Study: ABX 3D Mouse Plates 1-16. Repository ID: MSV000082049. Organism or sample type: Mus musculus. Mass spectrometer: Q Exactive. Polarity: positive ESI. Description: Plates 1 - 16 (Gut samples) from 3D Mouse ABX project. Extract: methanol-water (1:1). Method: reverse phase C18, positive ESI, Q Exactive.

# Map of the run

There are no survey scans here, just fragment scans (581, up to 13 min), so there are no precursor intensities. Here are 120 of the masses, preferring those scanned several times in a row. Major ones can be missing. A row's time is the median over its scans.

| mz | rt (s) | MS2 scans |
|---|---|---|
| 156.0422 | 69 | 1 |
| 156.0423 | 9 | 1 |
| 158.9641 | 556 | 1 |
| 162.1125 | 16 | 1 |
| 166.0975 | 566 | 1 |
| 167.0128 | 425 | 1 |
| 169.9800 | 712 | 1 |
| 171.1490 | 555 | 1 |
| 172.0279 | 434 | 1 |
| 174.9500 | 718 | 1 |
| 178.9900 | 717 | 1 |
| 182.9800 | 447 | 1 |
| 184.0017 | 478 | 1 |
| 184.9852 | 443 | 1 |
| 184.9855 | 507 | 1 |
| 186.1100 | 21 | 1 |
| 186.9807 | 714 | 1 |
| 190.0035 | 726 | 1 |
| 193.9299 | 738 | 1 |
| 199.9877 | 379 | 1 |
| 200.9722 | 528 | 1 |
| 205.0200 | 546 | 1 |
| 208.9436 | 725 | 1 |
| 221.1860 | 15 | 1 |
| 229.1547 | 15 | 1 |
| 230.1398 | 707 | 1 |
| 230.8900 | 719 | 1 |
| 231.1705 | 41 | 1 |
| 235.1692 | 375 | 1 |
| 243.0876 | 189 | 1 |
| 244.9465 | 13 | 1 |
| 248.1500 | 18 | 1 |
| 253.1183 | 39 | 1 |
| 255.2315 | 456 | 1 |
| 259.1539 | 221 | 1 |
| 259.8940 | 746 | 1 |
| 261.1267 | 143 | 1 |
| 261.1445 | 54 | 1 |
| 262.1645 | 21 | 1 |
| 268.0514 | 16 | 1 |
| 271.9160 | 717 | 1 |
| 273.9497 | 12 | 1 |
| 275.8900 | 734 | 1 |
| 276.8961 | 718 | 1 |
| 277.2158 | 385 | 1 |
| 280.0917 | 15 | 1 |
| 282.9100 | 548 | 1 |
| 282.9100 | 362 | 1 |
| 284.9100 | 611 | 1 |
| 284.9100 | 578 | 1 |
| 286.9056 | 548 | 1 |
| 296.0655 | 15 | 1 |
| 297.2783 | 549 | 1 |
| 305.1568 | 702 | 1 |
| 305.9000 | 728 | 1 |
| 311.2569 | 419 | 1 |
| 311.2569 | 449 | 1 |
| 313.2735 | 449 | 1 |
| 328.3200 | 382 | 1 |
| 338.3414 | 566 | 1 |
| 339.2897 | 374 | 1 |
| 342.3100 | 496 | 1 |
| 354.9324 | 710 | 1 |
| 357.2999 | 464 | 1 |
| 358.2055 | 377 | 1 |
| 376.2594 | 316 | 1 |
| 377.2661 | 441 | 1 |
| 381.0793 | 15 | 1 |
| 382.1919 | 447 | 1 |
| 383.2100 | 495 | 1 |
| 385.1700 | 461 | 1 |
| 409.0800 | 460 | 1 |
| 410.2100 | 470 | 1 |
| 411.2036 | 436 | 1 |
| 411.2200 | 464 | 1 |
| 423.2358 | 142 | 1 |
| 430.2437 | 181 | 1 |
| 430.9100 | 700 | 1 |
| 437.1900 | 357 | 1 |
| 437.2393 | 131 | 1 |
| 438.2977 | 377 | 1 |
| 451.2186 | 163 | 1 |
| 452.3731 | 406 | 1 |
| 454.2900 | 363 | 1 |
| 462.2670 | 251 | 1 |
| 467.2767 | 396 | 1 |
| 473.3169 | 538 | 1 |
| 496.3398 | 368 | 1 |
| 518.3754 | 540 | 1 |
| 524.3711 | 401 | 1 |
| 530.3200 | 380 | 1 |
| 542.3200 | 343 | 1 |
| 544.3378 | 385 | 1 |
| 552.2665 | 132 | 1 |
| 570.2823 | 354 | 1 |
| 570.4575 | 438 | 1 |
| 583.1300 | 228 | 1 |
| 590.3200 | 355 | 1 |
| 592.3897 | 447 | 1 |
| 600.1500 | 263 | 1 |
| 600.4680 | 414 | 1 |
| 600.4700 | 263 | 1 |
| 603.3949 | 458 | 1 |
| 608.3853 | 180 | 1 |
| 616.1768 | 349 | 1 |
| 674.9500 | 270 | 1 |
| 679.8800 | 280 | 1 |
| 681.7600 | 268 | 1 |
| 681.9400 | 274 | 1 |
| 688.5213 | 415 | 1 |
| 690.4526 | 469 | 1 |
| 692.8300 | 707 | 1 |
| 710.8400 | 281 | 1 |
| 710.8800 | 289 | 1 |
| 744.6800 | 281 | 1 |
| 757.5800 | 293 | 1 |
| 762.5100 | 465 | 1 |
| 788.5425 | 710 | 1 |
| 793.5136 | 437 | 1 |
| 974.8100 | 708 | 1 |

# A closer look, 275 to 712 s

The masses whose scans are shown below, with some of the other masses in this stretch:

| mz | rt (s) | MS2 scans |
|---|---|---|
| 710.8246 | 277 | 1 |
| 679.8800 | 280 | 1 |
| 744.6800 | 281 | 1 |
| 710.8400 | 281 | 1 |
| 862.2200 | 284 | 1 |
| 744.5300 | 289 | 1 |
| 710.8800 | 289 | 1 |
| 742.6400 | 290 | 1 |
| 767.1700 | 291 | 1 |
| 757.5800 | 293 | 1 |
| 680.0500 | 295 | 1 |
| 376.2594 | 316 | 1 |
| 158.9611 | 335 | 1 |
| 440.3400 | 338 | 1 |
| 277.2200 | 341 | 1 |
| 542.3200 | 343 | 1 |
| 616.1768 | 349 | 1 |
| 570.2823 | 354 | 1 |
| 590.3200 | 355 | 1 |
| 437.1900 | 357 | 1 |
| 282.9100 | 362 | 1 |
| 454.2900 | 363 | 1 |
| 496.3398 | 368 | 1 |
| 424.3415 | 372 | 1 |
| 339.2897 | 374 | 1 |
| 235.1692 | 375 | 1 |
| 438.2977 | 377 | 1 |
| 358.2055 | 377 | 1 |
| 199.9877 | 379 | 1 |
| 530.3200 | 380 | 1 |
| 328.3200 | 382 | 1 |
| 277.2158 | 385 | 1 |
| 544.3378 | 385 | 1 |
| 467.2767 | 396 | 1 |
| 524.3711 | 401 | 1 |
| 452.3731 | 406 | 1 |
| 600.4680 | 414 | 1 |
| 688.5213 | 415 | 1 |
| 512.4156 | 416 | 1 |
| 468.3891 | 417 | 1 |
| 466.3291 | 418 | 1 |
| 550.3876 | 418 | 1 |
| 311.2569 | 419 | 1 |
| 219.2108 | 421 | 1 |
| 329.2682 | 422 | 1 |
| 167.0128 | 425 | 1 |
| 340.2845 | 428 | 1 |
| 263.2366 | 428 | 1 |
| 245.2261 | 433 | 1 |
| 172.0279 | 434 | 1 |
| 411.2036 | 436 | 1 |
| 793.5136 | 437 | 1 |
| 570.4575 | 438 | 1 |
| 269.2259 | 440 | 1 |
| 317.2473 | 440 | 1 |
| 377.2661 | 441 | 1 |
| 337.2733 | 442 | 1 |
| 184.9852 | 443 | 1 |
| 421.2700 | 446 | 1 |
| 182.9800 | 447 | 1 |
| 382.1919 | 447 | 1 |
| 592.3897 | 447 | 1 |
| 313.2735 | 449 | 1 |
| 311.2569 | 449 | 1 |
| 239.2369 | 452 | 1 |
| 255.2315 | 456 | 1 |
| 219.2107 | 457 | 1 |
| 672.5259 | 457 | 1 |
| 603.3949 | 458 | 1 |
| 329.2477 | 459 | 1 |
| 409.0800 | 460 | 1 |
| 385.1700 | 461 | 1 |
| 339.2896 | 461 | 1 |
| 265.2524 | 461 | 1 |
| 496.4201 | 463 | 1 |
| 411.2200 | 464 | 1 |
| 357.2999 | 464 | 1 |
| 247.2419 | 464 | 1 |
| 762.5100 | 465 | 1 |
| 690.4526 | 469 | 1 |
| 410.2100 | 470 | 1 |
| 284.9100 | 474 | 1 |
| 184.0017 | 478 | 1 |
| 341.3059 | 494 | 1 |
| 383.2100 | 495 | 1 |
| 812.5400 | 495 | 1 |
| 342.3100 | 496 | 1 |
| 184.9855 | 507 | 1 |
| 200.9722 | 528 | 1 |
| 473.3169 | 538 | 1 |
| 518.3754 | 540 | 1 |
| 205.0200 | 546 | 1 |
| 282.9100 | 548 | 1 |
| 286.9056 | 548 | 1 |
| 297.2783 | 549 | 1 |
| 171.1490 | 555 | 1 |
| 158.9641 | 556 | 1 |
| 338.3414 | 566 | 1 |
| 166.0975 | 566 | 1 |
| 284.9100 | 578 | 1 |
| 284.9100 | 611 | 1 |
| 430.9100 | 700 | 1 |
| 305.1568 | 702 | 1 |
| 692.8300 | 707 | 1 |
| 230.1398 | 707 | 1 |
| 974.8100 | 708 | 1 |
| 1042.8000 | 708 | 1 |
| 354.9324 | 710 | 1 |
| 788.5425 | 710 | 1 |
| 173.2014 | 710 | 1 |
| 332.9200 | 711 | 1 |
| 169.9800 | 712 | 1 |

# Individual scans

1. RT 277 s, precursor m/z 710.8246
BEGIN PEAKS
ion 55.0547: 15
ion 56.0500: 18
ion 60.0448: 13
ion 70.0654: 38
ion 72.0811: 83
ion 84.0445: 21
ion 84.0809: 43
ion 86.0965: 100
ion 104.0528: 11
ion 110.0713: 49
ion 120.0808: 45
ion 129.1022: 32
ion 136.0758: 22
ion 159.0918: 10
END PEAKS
Small ions: 159.0918 C10H11N2+, 136.0758 C8H10NO+, 129.1022 C6H13N2O+, 120.0808 C8H10N+, 110.0713 C5H8N3+, 86.0965 C5H12N+, 84.0809 C5H10N+, 84.0445 C4H6NO+, 72.0811 C4H10N+, 70.0654 C4H8N+, 60.0448 C2H6NO+, 56.0500 C3H6N+, 55.0547 C4H7+. Commonly read as 136.0758 (tyrosine immonium), 120.0808 (phenylalanine immonium), 110.0713 (histidine immonium), though other structures fit.

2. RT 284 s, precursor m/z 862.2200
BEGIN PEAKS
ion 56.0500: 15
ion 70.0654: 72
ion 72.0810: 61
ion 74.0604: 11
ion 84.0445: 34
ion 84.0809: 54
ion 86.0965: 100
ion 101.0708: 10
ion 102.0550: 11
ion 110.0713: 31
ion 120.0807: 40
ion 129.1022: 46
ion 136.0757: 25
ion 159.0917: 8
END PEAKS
Small ions: 159.0917 C10H11N2+, 136.0757 C8H10NO+, 129.1022 C6H13N2O+, 120.0807 C8H10N+, 110.0713 C5H8N3+, 102.0550 C4H8NO2+, 101.0708 C4H9N2O+, 86.0965 C5H12N+, 84.0809 C5H10N+, 84.0445 C4H6NO+, 74.0604 C3H8NO+, 72.0810 C4H10N+, 70.0654 C4H8N+, 56.0500 C3H6N+. Commonly read as 136.0757 (tyrosine immonium), 120.0807 (phenylalanine immonium), 110.0713 (histidine immonium), though other structures fit.

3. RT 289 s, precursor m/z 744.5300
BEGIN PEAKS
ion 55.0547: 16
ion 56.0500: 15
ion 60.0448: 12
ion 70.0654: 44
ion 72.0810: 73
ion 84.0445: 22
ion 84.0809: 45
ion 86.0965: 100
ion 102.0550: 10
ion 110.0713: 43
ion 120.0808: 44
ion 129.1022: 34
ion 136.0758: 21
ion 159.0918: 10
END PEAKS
Small ions: 159.0918 C10H11N2+, 136.0758 C8H10NO+, 129.1022 C6H13N2O+, 120.0808 C8H10N+, 110.0713 C5H8N3+, 102.0550 C4H8NO2+, 86.0965 C5H12N+, 84.0809 C5H10N+, 84.0445 C4H6NO+, 72.0810 C4H10N+, 70.0654 C4H8N+, 60.0448 C2H6NO+, 56.0500 C3H6N+, 55.0547 C4H7+. Commonly read as 136.0758 (tyrosine immonium), 120.0808 (phenylalanine immonium), 110.0713 (histidine immonium), though other structures fit.

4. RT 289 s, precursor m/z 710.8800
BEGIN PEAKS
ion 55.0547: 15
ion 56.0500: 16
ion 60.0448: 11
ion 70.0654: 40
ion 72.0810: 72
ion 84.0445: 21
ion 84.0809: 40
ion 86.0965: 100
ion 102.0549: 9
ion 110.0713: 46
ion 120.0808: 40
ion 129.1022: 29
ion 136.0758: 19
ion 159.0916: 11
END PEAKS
Small ions: 159.0916 C10H11N2+, 136.0758 C8H10NO+, 129.1022 C6H13N2O+, 120.0808 C8H10N+, 110.0713 C5H8N3+, 102.0549 C4H8NO2+, 86.0965 C5H12N+, 84.0809 C5H10N+, 84.0445 C4H6NO+, 72.0810 C4H10N+, 70.0654 C4H8N+, 60.0448 C2H6NO+, 56.0500 C3H6N+, 55.0547 C4H7+. Commonly read as 136.0758 (tyrosine immonium), 120.0808 (phenylalanine immonium), 110.0713 (histidine immonium), though other structures fit.

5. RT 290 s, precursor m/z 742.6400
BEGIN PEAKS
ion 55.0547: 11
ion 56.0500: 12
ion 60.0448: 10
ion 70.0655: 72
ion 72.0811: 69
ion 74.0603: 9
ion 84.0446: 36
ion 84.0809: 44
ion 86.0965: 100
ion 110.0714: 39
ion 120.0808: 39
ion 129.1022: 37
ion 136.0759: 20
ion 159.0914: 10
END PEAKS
Small ions: 159.0914 C10H11N2+, 136.0759 C8H10NO+, 129.1022 C6H13N2O+, 120.0808 C8H10N+, 110.0714 C5H8N3+, 86.0965 C5H12N+, 84.0809 C5H10N+, 84.0446 C4H6NO+, 74.0603 C3H8NO+, 72.0811 C4H10N+, 70.0655 C4H8N+, 60.0448 C2H6NO+, 56.0500 C3H6N+, 55.0547 C4H7+. Commonly read as 136.0759 (tyrosine immonium), 120.0808 (phenylalanine immonium), 110.0714 (histidine immonium), though other structures fit.

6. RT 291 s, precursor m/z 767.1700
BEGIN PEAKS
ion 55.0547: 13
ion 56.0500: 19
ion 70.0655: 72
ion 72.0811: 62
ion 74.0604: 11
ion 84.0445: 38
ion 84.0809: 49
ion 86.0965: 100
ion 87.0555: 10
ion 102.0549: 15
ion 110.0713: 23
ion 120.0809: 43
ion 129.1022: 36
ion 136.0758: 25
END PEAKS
Small ions: 136.0758 C8H10NO+, 129.1022 C6H13N2O+, 120.0809 C8H10N+, 110.0713 C5H8N3+, 102.0549 C4H8NO2+, 87.0555 C3H7N2O+, 86.0965 C5H12N+, 84.0809 C5H10N+, 84.0445 C4H6NO+, 74.0604 C3H8NO+, 72.0811 C4H10N+, 70.0655 C4H8N+, 56.0500 C3H6N+, 55.0547 C4H7+. Commonly read as 136.0758 (tyrosine immonium), 120.0809 (phenylalanine immonium), 110.0713 (histidine immonium), though other structures fit.

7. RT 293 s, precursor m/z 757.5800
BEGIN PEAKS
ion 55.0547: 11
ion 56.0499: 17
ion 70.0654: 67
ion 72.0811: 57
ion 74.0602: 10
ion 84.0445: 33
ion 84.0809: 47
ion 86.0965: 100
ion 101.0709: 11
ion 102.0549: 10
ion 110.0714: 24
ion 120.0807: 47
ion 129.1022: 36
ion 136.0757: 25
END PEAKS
Ranked ion formulas (unconfirmed): C39H77N6O8+ 0.11. Small ions: 136.0757 C8H10NO+, 129.1022 C6H13N2O+, 120.0807 C8H10N+, 110.0714 C5H8N3+, 102.0549 C4H8NO2+, 101.0709 C4H9N2O+, 86.0965 C5H12N+, 84.0809 C5H10N+, 84.0445 C4H6NO+, 74.0602 C3H8NO+, 72.0811 C4H10N+, 70.0654 C4H8N+, 56.0499 C3H6N+, 55.0547 C4H7+. Commonly read as 136.0757 (tyrosine immonium), 120.0807 (phenylalanine immonium), 110.0714 (histidine immonium), though other structures fit.

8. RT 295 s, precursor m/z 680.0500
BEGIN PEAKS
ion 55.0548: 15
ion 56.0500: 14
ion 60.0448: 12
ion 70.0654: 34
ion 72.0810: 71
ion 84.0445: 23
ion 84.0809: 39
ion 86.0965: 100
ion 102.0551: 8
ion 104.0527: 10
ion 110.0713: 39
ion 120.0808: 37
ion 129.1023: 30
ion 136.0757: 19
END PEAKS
Small ions: 136.0757 C8H10NO+, 129.1023 C6H13N2O+, 120.0808 C8H10N+, 110.0713 C5H8N3+, 102.0551 C4H8NO2+, 86.0965 C5H12N+, 84.0809 C5H10N+, 84.0445 C4H6NO+, 72.0810 C4H10N+, 70.0654 C4H8N+, 60.0448 C2H6NO+, 56.0500 C3H6N+, 55.0548 C4H7+. Commonly read as 136.0757 (tyrosine immonium), 120.0808 (phenylalanine immonium), 110.0713 (histidine immonium), though other structures fit.

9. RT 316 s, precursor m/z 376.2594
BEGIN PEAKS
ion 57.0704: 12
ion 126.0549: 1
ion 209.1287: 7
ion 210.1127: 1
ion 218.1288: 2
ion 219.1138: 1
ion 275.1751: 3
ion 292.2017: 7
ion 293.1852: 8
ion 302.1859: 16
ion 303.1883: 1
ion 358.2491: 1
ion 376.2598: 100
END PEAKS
[M+H]+ of C21H33N3O3, probably CC(C)(C)C(=O)Nc1cc(NC(=O)C(C)(C)C)cc(NC(=O)C(C)(C)C)c1. Likely class: Benzene and substituted derivatives.
Possible structures for C21H33N3O3 [M+H]+ (probability):
  CC(C)(C)C(=O)Nc1cc(NC(=O)C(C)(C)C)cc(NC(=O)C(C)(C)C)c1 0.76
  something else 0.24
Peak formulas, by exact mass:
  57.0704 C4H9+
  126.0549 C6H8NO2+
  209.1287 C11H17N2O2+
  210.1127 C11H16NO3+
  218.1288 C12H16N3O+
  219.1138 C12H15N2O2+
  275.1751 C16H23N2O2+
  292.2017 C16H26N3O2+ (C5H8O lost)
  293.1852 C16H25N2O3+ (C5H9N lost)
  302.1859 C17H24N3O2+ (C4H10O lost)
  358.2491 C21H32N3O2+ (H2O lost)
  376.2598 C21H34N3O3+ (precursor)

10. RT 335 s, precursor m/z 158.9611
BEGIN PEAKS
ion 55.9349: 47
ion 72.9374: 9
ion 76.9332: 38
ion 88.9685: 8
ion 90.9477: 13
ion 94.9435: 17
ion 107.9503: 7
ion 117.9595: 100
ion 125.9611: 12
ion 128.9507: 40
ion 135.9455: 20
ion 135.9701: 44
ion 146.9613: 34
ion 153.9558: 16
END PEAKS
Likely inorganic or metal-containing ion.

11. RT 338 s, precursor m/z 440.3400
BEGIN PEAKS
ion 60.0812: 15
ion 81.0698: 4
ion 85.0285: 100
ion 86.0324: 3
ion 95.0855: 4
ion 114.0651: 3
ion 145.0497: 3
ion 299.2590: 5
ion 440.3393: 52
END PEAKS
Small ions: 85.0285 C4H5O2+, 60.0812 C3H10N+. Commonly read as 85.0285 (the acylcarnitine marker), though other structures fit.

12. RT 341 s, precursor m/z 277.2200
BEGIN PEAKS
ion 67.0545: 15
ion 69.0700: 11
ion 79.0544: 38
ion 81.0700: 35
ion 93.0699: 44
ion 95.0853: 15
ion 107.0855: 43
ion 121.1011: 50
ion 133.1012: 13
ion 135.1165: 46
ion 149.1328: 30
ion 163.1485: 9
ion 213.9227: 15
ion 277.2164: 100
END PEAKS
Ranked ion formulas (unconfirmed): C15H33O2S+ 0.10. Small ions: 69.0700 C5H9+, 67.0545 C5H7+.

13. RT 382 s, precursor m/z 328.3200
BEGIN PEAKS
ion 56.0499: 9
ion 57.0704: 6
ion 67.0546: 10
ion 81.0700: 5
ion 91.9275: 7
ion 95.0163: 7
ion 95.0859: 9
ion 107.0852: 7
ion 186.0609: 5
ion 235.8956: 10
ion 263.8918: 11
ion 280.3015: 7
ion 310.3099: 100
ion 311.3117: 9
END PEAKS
C20H42NO2+; most likely C20H41NO2 as [M+H]+. No structure assigned.
Peak formulas, by exact mass:
  56.0499 C3H6N+
  57.0704 C4H9+
  67.0546 C5H7+
  81.0700 C6H9+
  95.0859 C7H11+
  107.0852 C8H11+
  310.3099 C20H40NO+ (H2O lost)

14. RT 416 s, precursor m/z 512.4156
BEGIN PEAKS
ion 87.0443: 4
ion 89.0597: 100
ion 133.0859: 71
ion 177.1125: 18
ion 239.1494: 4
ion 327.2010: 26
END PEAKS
C26H58NO8+; most likely C26H54O8 as [M+NH4]+. No structure assigned. Likely class: Organooxygen compounds.
Peak formulas, by exact mass:
  89.0597 C4H9O2+
  133.0859 C6H13O3+
  177.1125 C8H17O4+
  327.2010 C14H31O8+

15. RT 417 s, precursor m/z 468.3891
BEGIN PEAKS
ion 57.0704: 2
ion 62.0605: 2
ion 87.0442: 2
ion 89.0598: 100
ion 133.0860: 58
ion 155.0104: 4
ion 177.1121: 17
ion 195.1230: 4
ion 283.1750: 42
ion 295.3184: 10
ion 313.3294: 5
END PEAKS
C24H54NO7+; most likely C24H50O7 as [M+NH4]+. No structure assigned. Likely class: Organooxygen compounds.
Possible structures for C24H50O7 [M+NH4]+ (probability):
  Hexaethylene glycol monododecyl ether, CCCCCCCCCCCCOCCOCCOCCOCCOCCOCCO 0.15
  CCCCCCCCCCC(C)OCCOCCOCCOCCOCCOCCO (in silico) 0.05
  CCCCCCCC(CCCC)OCCOCCOCCOCCOCCOCCO 0.04
  something else 0.76
Peak formulas, by exact mass:
  195.1230 C8H19O5+
  283.1750 C12H27O7+

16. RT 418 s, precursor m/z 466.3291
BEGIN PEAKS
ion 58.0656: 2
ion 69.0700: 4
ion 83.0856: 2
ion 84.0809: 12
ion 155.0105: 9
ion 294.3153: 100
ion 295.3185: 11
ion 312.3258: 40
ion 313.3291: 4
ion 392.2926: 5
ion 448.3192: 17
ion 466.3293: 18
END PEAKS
C23H49NO6P+; most likely C23H48NO6P as [M+H]+. No structure assigned. Likely class: Glycerophospholipids.
Peak formulas, by exact mass:
  69.0700 C5H9+
  84.0809 C5H10N+
  155.0105 C3H8O5P+
  294.3153 C20H40N+
  312.3258 C20H42NO+
  392.2926 C20H43NO4P+ (C3H6O2 lost)
  448.3192 C23H47NO5P+ (H2O lost)
  466.3293 C23H49NO6P+ (precursor)

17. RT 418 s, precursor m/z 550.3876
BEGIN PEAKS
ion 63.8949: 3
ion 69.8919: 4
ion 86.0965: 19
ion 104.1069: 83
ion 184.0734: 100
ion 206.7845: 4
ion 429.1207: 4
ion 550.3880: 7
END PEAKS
Level 3: LPC 20:1 | C28H56NO7P | [M+H]+.
Peak formulas, by exact mass:
  86.0965 C5H12N+
  104.1069 C5H14NO+
  184.0734 C5H15NO4P+
  550.3880 C28H57NO7P+ (precursor)

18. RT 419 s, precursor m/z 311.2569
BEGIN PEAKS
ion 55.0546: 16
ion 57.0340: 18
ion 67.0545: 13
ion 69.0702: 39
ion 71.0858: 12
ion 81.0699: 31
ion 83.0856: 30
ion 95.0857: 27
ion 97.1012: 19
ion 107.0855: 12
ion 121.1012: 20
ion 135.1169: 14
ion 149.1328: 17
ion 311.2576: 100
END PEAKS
The ion is C19H35O3+. Likely class: Glycerolipids.
Peak formulas, by exact mass:
  55.0546 C4H7+
  57.0340 C3H5O+
  67.0545 C5H7+
  69.0702 C5H9+
  71.0858 C5H11+
  81.0699 C6H9+
  83.0856 C6H11+
  95.0857 C7H11+
  97.1012 C7H13+
  107.0855 C8H11+
  121.1012 C9H13+
  135.1169 C10H15+
  149.1328 C11H17+
  311.2576 C19H35O3+ (precursor)

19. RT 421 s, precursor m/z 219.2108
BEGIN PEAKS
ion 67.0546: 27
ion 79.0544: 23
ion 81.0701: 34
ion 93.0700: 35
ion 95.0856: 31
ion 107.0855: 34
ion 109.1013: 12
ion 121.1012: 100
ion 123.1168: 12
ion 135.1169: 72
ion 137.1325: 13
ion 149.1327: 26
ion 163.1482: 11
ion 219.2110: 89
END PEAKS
The ion is C16H27+. Possibly formed in the source.
Peak formulas, by exact mass:
  67.0546 C5H7+
  79.0544 C6H7+
  81.0701 C6H9+
  93.0700 C7H9+
  95.0856 C7H11+
  107.0855 C8H11+
  109.1013 C8H13+
  121.1012 C9H13+ (C7H14 lost)
  123.1168 C9H15+ (C7H12 lost)
  135.1169 C10H15+ (C6H12 lost)
  137.1325 C10H17+ (C6H10 lost)
  149.1327 C11H17+ (C5H10 lost)
  163.1482 C12H19+ (C4H8 lost)
  219.2110 C16H27+ (precursor)

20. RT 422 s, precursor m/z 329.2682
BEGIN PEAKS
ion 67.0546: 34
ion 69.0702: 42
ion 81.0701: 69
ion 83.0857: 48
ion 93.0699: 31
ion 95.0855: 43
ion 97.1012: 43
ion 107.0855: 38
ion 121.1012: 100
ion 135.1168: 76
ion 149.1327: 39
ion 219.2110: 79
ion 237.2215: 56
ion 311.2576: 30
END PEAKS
C19H37O4+; most likely C19H36O4 as [M+H]+. No structure assigned.
Peak formulas, by exact mass:
  67.0546 C5H7+
  69.0702 C5H9+
  81.0701 C6H9+
  83.0857 C6H11+
  93.0699 C7H9+
  95.0855 C7H11+
  97.1012 C7H13+
  107.0855 C8H11+
  121.1012 C9H13+
  135.1168 C10H15+
  149.1327 C11H17+
  219.2110 C16H27+
  237.2215 C16H29O+ (C3H8O3 lost)
  311.2576 C19H35O3+ (H2O lost)

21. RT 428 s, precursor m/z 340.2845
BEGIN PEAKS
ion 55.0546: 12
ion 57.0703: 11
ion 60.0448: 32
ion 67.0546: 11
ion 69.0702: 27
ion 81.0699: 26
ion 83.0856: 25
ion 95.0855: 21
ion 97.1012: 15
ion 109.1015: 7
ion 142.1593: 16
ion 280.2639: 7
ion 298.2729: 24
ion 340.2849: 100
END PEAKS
C20H38NO3+; most likely C20H37NO3 as [M+H]+. No structure assigned. Likely class: Fatty Acyls.
Peak formulas, by exact mass:
  55.0546 C4H7+
  57.0703 C4H9+
  60.0448 C2H6NO+
  67.0546 C5H7+
  69.0702 C5H9+
  81.0699 C6H9+
  83.0856 C6H11+
  95.0855 C7H11+
  97.1012 C7H13+
  109.1015 C8H13+
  142.1593 C9H20N+
  280.2639 C18H34NO+ (C2H4O2 lost)
  298.2729 C18H36NO2+ (C2H2O lost)
  340.2849 C20H38NO3+ (precursor)

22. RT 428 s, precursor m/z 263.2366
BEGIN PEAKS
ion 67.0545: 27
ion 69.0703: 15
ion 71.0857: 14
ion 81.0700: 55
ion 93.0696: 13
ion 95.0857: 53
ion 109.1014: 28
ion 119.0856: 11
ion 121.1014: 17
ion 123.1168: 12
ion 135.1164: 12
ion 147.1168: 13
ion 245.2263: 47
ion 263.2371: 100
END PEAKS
The ion is C18H31O+.
Peak formulas, by exact mass:
  67.0545 C5H7+
  69.0703 C5H9+
  71.0857 C5H11+
  81.0700 C6H9+
  93.0696 C7H9+
  95.0857 C7H11+
  109.1014 C8H13+
  119.0856 C9H11+
  121.1014 C9H13+
  123.1168 C9H15+
  135.1164 C10H15+
  147.1168 C11H15+
  245.2263 C18H29+ (H2O lost)
  263.2371 C18H31O+ (precursor)

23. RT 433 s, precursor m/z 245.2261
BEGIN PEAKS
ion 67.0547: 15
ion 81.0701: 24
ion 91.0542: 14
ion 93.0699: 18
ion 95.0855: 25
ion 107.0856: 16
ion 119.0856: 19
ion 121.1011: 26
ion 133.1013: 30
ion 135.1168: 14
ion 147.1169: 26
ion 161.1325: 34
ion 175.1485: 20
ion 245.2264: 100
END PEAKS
The ion is C18H29+.
Peak formulas, by exact mass:
  67.0547 C5H7+
  81.0701 C6H9+
  91.0542 C7H7+
  93.0699 C7H9+
  95.0855 C7H11+
  107.0856 C8H11+
  119.0856 C9H11+
  121.1011 C9H13+
  133.1013 C10H13+
  135.1168 C10H15+
  147.1169 C11H15+ (C7H14 lost)
  161.1325 C12H17+ (C6H12 lost)
  175.1485 C13H19+ (C5H10 lost)
  245.2264 C18H29+ (precursor)

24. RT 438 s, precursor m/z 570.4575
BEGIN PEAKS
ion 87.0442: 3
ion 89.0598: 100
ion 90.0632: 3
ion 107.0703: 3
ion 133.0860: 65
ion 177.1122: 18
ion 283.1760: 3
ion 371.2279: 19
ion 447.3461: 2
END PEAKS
C29H64NO9+; most likely C29H60O9 as [M+NH4]+. No structure assigned.
Possible structures for C29H60O9 [M+NH4]+ (probability):
  CCCCCCCCCCCC(C)OCCOCCOCCOCCOCCOCCOCCOCCO 0.26
  CCCCCCCCCCCCCOCCOCCOCCOCCOCCOCCOCCOCCO 0.14
  CCCCCCCCCCC(CC)OCCOCCOCCOCCOCCOCCOCCOCCO (in silico) 0.04
  CCCCCCC(CCCCCC)OCCOCCOCCOCCOCCOCCOCCOCCO (in silico) 0.03
  something else 0.53
Peak formulas, by exact mass:
  89.0598 C4H9O2+
  133.0860 C6H13O3+
  177.1122 C8H17O4+
  371.2279 C16H35O9+

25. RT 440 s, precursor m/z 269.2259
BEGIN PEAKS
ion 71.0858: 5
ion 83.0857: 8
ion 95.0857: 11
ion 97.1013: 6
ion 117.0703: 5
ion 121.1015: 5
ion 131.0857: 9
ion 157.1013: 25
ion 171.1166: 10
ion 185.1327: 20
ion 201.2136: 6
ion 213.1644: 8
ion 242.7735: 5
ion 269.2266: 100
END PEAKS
The ion is C20H29+.
Peak formulas, by exact mass:
  71.0858 C5H11+
  83.0857 C6H11+
  95.0857 C7H11+
  97.1013 C7H13+
  117.0703 C9H9+
  121.1015 C9H13+
  131.0857 C10H11+
  157.1013 C12H13+
  171.1166 C13H15+ (C7H14 lost)
  185.1327 C14H17+ (C6H12 lost)
  213.1644 C16H21+ (C4H8 lost)
  269.2266 C20H29+ (precursor)

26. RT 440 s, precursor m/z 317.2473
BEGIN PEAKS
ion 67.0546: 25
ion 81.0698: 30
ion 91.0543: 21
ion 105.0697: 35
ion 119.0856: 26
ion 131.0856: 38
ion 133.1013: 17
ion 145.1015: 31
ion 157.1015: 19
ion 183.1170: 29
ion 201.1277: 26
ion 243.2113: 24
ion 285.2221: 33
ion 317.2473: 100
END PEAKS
The ion is C21H33O2+.
Peak formulas, by exact mass:
  67.0546 C5H7+
  81.0698 C6H9+
  91.0543 C7H7+
  105.0697 C8H9+
  119.0856 C9H11+
  131.0856 C10H11+
  133.1013 C10H13+
  145.1015 C11H13+
  157.1015 C12H13+
  201.1277 C14H17O+
  243.2113 C18H27+ (C3H6O2 lost)
  285.2221 C20H29O+ (CH4O lost)
  317.2473 C21H33O2+ (precursor)

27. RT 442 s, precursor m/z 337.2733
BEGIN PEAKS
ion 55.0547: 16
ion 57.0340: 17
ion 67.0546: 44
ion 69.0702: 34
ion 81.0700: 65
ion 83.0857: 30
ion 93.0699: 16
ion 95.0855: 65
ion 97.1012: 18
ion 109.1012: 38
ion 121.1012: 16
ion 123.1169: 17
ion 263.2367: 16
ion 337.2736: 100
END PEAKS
The ion is C21H37O3+.
Peak formulas, by exact mass:
  55.0547 C4H7+
  57.0340 C3H5O+
  67.0546 C5H7+
  69.0702 C5H9+
  81.0700 C6H9+
  83.0857 C6H11+
  93.0699 C7H9+
  95.0855 C7H11+
  97.1012 C7H13+
  109.1012 C8H13+
  121.1012 C9H13+
  123.1169 C9H15+
  263.2367 C18H31O+ (C3H6O2 lost)
  337.2736 C21H37O3+ (precursor)

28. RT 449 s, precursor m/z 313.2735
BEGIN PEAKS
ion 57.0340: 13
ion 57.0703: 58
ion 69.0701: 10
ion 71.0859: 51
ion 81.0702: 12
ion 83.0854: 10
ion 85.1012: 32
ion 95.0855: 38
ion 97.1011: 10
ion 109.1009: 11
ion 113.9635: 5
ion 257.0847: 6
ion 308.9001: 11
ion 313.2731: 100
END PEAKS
The ion is C19H37O3+. Likely class: Glycerolipids.
Peak formulas, by exact mass:
  57.0340 C3H5O+
  57.0703 C4H9+
  69.0701 C5H9+
  71.0859 C5H11+
  81.0702 C6H9+
  83.0854 C6H11+
  85.1012 C6H13+
  95.0855 C7H11+
  97.1011 C7H13+
  109.1009 C8H13+
  313.2731 C19H37O3+ (precursor)

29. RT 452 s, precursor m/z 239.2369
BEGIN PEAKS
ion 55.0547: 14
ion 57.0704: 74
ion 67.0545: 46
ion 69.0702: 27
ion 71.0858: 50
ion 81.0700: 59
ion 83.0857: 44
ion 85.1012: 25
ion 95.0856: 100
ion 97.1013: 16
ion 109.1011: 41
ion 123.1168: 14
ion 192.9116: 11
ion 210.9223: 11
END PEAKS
The ion is C16H31O+. Likely class: Fatty Acyls.
Peak formulas, by exact mass:
  55.0547 C4H7+
  57.0704 C4H9+
  67.0545 C5H7+
  69.0702 C5H9+
  71.0858 C5H11+
  81.0700 C6H9+
  83.0857 C6H11+
  85.1012 C6H13+
  95.0856 C7H11+
  97.1013 C7H13+
  109.1011 C8H13+
  123.1168 C9H15+

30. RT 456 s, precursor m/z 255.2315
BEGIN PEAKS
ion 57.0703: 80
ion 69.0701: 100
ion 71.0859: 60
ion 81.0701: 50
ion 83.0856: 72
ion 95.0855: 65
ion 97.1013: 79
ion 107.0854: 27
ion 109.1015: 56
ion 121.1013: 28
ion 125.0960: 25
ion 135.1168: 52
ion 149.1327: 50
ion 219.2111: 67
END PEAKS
The ion is C16H31O2+. Likely class: Fatty Acyls.
Peak formulas, by exact mass:
  57.0703 C4H9+
  69.0701 C5H9+
  71.0859 C5H11+
  81.0701 C6H9+
  83.0856 C6H11+
  95.0855 C7H11+
  97.1013 C7H13+
  107.0854 C8H11+
  109.1015 C8H13+
  121.1013 C9H13+
  125.0960 C8H13O+
  135.1168 C10H15+
  219.2111 C16H27+ (2 H2O lost)

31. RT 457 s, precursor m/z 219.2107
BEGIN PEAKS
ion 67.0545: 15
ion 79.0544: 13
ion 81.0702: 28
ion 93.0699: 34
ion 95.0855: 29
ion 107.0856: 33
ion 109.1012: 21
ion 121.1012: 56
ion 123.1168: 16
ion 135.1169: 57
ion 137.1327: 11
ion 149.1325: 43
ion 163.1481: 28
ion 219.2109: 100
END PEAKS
The ion is C16H27+.
Peak formulas, by exact mass:
  67.0545 C5H7+
  79.0544 C6H7+
  81.0702 C6H9+
  93.0699 C7H9+
  95.0855 C7H11+
  107.0856 C8H11+
  109.1012 C8H13+
  121.1012 C9H13+ (C7H14 lost)
  123.1168 C9H15+ (C7H12 lost)
  135.1169 C10H15+ (C6H12 lost)
  137.1327 C10H17+ (C6H10 lost)
  149.1325 C11H17+ (C5H10 lost)
  163.1481 C12H19+ (C4H8 lost)
  219.2109 C16H27+ (precursor)

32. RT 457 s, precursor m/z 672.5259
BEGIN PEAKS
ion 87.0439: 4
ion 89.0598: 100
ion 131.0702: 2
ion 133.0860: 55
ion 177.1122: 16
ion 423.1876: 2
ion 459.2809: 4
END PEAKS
C34H74NO11+; most likely C34H70O11 as [M+NH4]+. No structure assigned. Likely class: Organooxygen compounds.
Possible structures for C34H70O11 [M+NH4]+ (probability):
  CCCCCCCCCCCCCCOCCOCCOCCOCCOCCOCCOCCOCCOCCOCCO 0.28
  CCCCCCCCCCCCC(C)OCCOCCOCCOCCOCCOCCOCCOCCOCCOCCO (in silico) 0.05
  something else 0.67
Peak formulas, by exact mass:
  89.0598 C4H9O2+
  133.0860 C6H13O3+
  177.1122 C8H17O4+
  459.2809 C20H43O11+

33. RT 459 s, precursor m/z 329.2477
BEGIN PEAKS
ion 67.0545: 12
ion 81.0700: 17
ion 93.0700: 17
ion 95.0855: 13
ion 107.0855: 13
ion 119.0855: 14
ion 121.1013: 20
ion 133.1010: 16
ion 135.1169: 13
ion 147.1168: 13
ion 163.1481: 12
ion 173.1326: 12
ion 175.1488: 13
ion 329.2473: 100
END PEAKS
The ion is C22H33O2+. Likely class: Fatty Acyls.
Peak formulas, by exact mass:
  67.0545 C5H7+
  81.0700 C6H9+
  93.0700 C7H9+
  95.0855 C7H11+
  107.0855 C8H11+
  119.0855 C9H11+
  121.1013 C9H13+
  133.1010 C10H13+
  135.1169 C10H15+
  147.1168 C11H15+
  163.1481 C12H19+
  173.1326 C13H17+
  175.1488 C13H19+
  329.2473 C22H33O2+ (precursor)

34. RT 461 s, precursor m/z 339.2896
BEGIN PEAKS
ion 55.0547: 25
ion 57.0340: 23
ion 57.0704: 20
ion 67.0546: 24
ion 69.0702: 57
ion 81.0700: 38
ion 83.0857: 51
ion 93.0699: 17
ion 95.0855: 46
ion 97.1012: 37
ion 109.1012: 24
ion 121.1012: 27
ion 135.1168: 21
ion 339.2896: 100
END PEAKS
The ion is C21H39O3+. Likely class: Glycerolipids.
Peak formulas, by exact mass:
  55.0547 C4H7+
  57.0340 C3H5O+
  57.0704 C4H9+
  67.0546 C5H7+
  69.0702 C5H9+
  81.0700 C6H9+
  83.0857 C6H11+
  93.0699 C7H9+
  95.0855 C7H11+
  97.1012 C7H13+
  109.1012 C8H13+
  121.1012 C9H13+
  135.1168 C10H15+
  339.2896 C21H39O3+ (precursor)

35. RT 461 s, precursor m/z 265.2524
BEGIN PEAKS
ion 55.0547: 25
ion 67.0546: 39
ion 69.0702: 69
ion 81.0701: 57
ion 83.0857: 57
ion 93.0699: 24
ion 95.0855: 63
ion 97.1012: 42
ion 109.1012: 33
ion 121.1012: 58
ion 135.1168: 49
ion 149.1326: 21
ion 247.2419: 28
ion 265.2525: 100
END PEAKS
The ion is C18H33O+. Likely class: Fatty Acyls.
Peak formulas, by exact mass:
  55.0547 C4H7+
  67.0546 C5H7+
  69.0702 C5H9+
  81.0701 C6H9+
  83.0857 C6H11+
  93.0699 C7H9+
  95.0855 C7H11+
  97.1012 C7H13+
  109.1012 C8H13+
  121.1012 C9H13+
  135.1168 C10H15+
  149.1326 C11H17+
  247.2419 C18H31+ (H2O lost)
  265.2525 C18H33O+ (precursor)

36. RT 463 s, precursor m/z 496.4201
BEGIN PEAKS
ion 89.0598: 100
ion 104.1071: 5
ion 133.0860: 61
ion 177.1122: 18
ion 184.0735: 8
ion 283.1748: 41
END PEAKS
C26H58NO7+; most likely C26H54O7 as [M+NH4]+. No structure assigned.
Peak formulas, by exact mass:
  283.1748 C12H27O7+

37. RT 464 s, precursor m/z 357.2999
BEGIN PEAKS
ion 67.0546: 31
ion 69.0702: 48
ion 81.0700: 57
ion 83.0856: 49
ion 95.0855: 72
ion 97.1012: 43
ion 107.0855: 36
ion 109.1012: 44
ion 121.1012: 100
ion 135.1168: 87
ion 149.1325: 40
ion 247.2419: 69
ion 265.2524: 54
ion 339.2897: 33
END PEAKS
Tentatively the lipid MG 18:1 (C21H40O4, [M+H]+).
Peak formulas, by exact mass:
  67.0546 C5H7+
  69.0702 C5H9+
  81.0700 C6H9+
  83.0856 C6H11+
  95.0855 C7H11+
  97.1012 C7H13+
  107.0855 C8H11+
  109.1012 C8H13+
  121.1012 C9H13+
  135.1168 C10H15+
  149.1325 C11H17+
  247.2419 C18H31+
  265.2524 C18H33O+ (C3H8O3 lost)
  339.2897 C21H39O3+ (H2O lost)

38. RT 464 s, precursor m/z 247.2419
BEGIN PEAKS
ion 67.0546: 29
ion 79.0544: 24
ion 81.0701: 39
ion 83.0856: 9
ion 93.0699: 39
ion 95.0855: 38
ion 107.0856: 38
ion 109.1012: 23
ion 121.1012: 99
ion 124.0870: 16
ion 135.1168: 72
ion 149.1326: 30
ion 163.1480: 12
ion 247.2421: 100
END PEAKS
The ion is C18H31+.
Peak formulas, by exact mass:
  67.0546 C5H7+
  79.0544 C6H7+
  81.0701 C6H9+
  83.0856 C6H11+
  93.0699 C7H9+
  95.0855 C7H11+
  107.0856 C8H11+
  109.1012 C8H13+
  121.1012 C9H13+
  135.1168 C10H15+
  149.1326 C11H17+ (C7H14 lost)
  163.1480 C12H19+ (C6H12 lost)
  247.2421 C18H31+ (precursor)

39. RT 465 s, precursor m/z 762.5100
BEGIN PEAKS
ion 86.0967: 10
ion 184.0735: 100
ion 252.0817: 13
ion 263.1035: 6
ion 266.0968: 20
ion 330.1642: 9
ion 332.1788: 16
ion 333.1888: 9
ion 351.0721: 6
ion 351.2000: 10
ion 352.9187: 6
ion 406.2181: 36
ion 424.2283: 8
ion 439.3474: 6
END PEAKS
Formula only (level 4): ion C43H73NO8P+; adduct uncertain.
Peak formulas, by exact mass:
  86.0967 C5H12N+
  184.0735 C5H15NO4P+
  252.0817 C19H10N+
  263.1035 C11H20O5P+
  266.0968 C20H12N+
  406.2181 C29H28NO+

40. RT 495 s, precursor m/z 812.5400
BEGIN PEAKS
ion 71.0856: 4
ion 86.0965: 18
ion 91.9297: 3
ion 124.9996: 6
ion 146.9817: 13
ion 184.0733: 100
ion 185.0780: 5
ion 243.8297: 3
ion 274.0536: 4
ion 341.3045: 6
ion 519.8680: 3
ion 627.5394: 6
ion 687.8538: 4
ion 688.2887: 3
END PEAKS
The ion is C44H79NO10P+. Likely class: Glycerophospholipids.
Peak formulas, by exact mass:
  71.0856 C5H11+
  86.0965 C5H12N+
  124.9996 C2H6O4P+
  184.0733 C5H15NO4P+
  341.3045 C21H41O3+

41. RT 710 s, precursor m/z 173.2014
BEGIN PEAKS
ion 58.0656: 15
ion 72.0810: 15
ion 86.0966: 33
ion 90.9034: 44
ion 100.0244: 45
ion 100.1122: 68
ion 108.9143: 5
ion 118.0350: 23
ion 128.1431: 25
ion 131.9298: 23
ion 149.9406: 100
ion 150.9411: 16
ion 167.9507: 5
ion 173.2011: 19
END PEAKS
Ion formula probably C10H25N2+. The call may need more than this one scan. Some main peaks are unassigned, so the spectrum may be mixed.

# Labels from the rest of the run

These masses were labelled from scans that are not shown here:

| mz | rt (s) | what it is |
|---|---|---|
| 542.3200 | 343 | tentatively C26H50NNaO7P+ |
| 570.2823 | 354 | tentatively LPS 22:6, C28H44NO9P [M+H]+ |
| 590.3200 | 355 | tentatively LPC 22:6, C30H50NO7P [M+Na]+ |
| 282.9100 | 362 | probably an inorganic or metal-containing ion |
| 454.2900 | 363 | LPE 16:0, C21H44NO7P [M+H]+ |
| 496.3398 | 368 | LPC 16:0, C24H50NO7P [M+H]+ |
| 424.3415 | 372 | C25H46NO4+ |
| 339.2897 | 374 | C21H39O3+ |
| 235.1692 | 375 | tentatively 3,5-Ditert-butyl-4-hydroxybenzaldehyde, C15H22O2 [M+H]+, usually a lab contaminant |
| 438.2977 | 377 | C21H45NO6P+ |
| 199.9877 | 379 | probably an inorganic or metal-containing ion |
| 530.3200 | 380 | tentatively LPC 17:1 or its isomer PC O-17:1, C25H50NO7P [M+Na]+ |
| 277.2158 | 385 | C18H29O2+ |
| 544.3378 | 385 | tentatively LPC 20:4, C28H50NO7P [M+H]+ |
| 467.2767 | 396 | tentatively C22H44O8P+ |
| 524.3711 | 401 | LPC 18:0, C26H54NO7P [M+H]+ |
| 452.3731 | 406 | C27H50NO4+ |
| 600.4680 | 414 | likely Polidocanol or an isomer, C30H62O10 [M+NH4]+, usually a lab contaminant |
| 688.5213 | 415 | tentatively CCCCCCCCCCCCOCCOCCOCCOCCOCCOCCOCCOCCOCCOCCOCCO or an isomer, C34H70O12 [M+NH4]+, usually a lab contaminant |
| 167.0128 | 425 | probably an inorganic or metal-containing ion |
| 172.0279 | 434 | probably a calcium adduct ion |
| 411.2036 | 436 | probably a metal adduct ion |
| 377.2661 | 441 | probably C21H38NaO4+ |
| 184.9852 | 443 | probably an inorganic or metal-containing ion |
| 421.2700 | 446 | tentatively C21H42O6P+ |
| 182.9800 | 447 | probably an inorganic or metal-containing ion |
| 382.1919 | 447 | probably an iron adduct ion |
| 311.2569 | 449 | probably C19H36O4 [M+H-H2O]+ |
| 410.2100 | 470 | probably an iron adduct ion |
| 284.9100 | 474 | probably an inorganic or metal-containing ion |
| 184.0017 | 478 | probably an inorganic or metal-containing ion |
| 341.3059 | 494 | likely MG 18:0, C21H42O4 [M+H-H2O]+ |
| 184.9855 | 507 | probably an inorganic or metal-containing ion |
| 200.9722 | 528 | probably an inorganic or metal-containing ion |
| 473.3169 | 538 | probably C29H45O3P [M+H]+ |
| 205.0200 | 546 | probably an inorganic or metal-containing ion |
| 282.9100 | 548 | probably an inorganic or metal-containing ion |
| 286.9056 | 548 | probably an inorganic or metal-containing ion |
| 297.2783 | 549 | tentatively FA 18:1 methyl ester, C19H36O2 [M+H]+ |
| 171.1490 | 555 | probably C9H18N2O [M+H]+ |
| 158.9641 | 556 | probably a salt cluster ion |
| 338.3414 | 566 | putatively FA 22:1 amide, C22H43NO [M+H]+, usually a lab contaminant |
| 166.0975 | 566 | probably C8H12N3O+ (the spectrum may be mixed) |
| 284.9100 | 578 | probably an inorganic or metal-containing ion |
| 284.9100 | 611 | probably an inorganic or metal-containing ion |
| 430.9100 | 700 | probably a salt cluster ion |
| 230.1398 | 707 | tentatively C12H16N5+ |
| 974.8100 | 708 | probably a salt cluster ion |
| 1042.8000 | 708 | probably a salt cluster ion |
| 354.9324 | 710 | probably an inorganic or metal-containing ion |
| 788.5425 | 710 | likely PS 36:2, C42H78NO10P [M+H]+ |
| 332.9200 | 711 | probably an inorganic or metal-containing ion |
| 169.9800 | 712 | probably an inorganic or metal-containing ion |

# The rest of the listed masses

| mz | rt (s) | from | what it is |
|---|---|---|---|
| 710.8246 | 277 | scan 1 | unknown |
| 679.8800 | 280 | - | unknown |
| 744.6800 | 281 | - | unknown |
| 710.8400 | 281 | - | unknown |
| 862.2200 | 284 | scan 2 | unknown |
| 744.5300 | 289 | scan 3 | unknown |
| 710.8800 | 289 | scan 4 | unknown |
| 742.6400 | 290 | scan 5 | unknown |
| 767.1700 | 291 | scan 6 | unknown |
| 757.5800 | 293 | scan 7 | unknown |
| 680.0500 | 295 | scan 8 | unknown |
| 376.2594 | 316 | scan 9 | likely CC(C)(C)C(=O)Nc1cc(NC(=O)C(C)(C)C)cc(NC(=O)C(C)(C)C)c1, C21H33N3O3 [M+H]+, usually a lab contaminant |
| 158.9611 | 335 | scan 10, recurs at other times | probably an inorganic or metal-containing ion (perhaps background, or a peak's tail) |
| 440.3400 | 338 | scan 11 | unknown |
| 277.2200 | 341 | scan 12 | unknown |
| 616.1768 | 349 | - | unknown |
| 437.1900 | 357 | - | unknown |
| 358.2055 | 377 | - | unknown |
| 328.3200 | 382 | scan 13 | probably C20H41NO2 [M+H]+ |
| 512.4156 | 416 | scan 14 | probably C26H54O8 [M+NH4]+, in a PEG-type series, so probably a contaminant |
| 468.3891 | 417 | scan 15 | probably C24H50O7 [M+NH4]+, in a PEG-type series, so probably a contaminant |
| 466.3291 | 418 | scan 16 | probably C23H48NO6P [M+H]+ |
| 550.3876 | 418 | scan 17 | LPC 20:1, C28H56NO7P [M+H]+ |
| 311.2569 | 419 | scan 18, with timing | probably [M+H-H2O]+ of the molecule that gives 329.2682 (C19H36O4) |
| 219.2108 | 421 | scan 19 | C16H27+ |
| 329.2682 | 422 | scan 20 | probably C19H36O4 [M+H]+ |
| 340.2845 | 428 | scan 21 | probably C20H37NO3 [M+H]+ |
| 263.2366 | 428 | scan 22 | C18H31O+ |
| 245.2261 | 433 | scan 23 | C18H29+ |
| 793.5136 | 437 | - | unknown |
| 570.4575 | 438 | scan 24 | probably C29H60O9 [M+NH4]+ |
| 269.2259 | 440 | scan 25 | C20H29+ |
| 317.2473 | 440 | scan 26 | C21H33O2+ |
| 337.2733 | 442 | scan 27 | C21H37O3+ |
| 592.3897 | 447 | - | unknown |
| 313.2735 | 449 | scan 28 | C19H37O3+ |
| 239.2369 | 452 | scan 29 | C16H31O+ |
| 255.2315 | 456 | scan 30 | C16H31O2+ |
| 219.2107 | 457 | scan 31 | C16H27+ |
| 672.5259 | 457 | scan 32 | probably C34H70O11 [M+NH4]+, in a PEG-type series, so probably a contaminant |
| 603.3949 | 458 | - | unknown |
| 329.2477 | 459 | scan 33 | C22H33O2+ |
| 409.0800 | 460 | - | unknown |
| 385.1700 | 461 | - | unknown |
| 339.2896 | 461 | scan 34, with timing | probably [M+H-H2O]+ of the molecule that gives 357.2999 (tentatively MG 18:1) |
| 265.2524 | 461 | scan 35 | C18H33O+ |
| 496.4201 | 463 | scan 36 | probably C26H54O7 [M+NH4]+, in a PEG-type series, so probably a contaminant |
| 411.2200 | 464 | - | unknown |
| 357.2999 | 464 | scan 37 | tentatively MG 18:1, C21H40O4 [M+H]+ |
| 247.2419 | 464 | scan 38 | C18H31+ |
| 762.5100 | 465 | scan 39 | C43H73NO8P+ |
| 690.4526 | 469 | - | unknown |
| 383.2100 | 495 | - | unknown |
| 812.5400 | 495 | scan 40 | C44H79NO10P+ |
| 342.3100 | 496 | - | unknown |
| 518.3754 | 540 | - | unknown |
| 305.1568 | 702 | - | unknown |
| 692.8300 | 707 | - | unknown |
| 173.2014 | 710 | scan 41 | tentatively C10H25N2+ (the spectrum may be mixed) |

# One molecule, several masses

- At 422 s, 2 masses probably come from one molecule, C19H36O4: 329.2682 [M+H]+ and 311.2569 [M+H-H2O]+.
- At 464 s, 2 masses probably come from one molecule, tentatively MG 18:1 (C21H40O4): 357.2999 [M+H]+ and 339.2896 [M+H-H2O]+.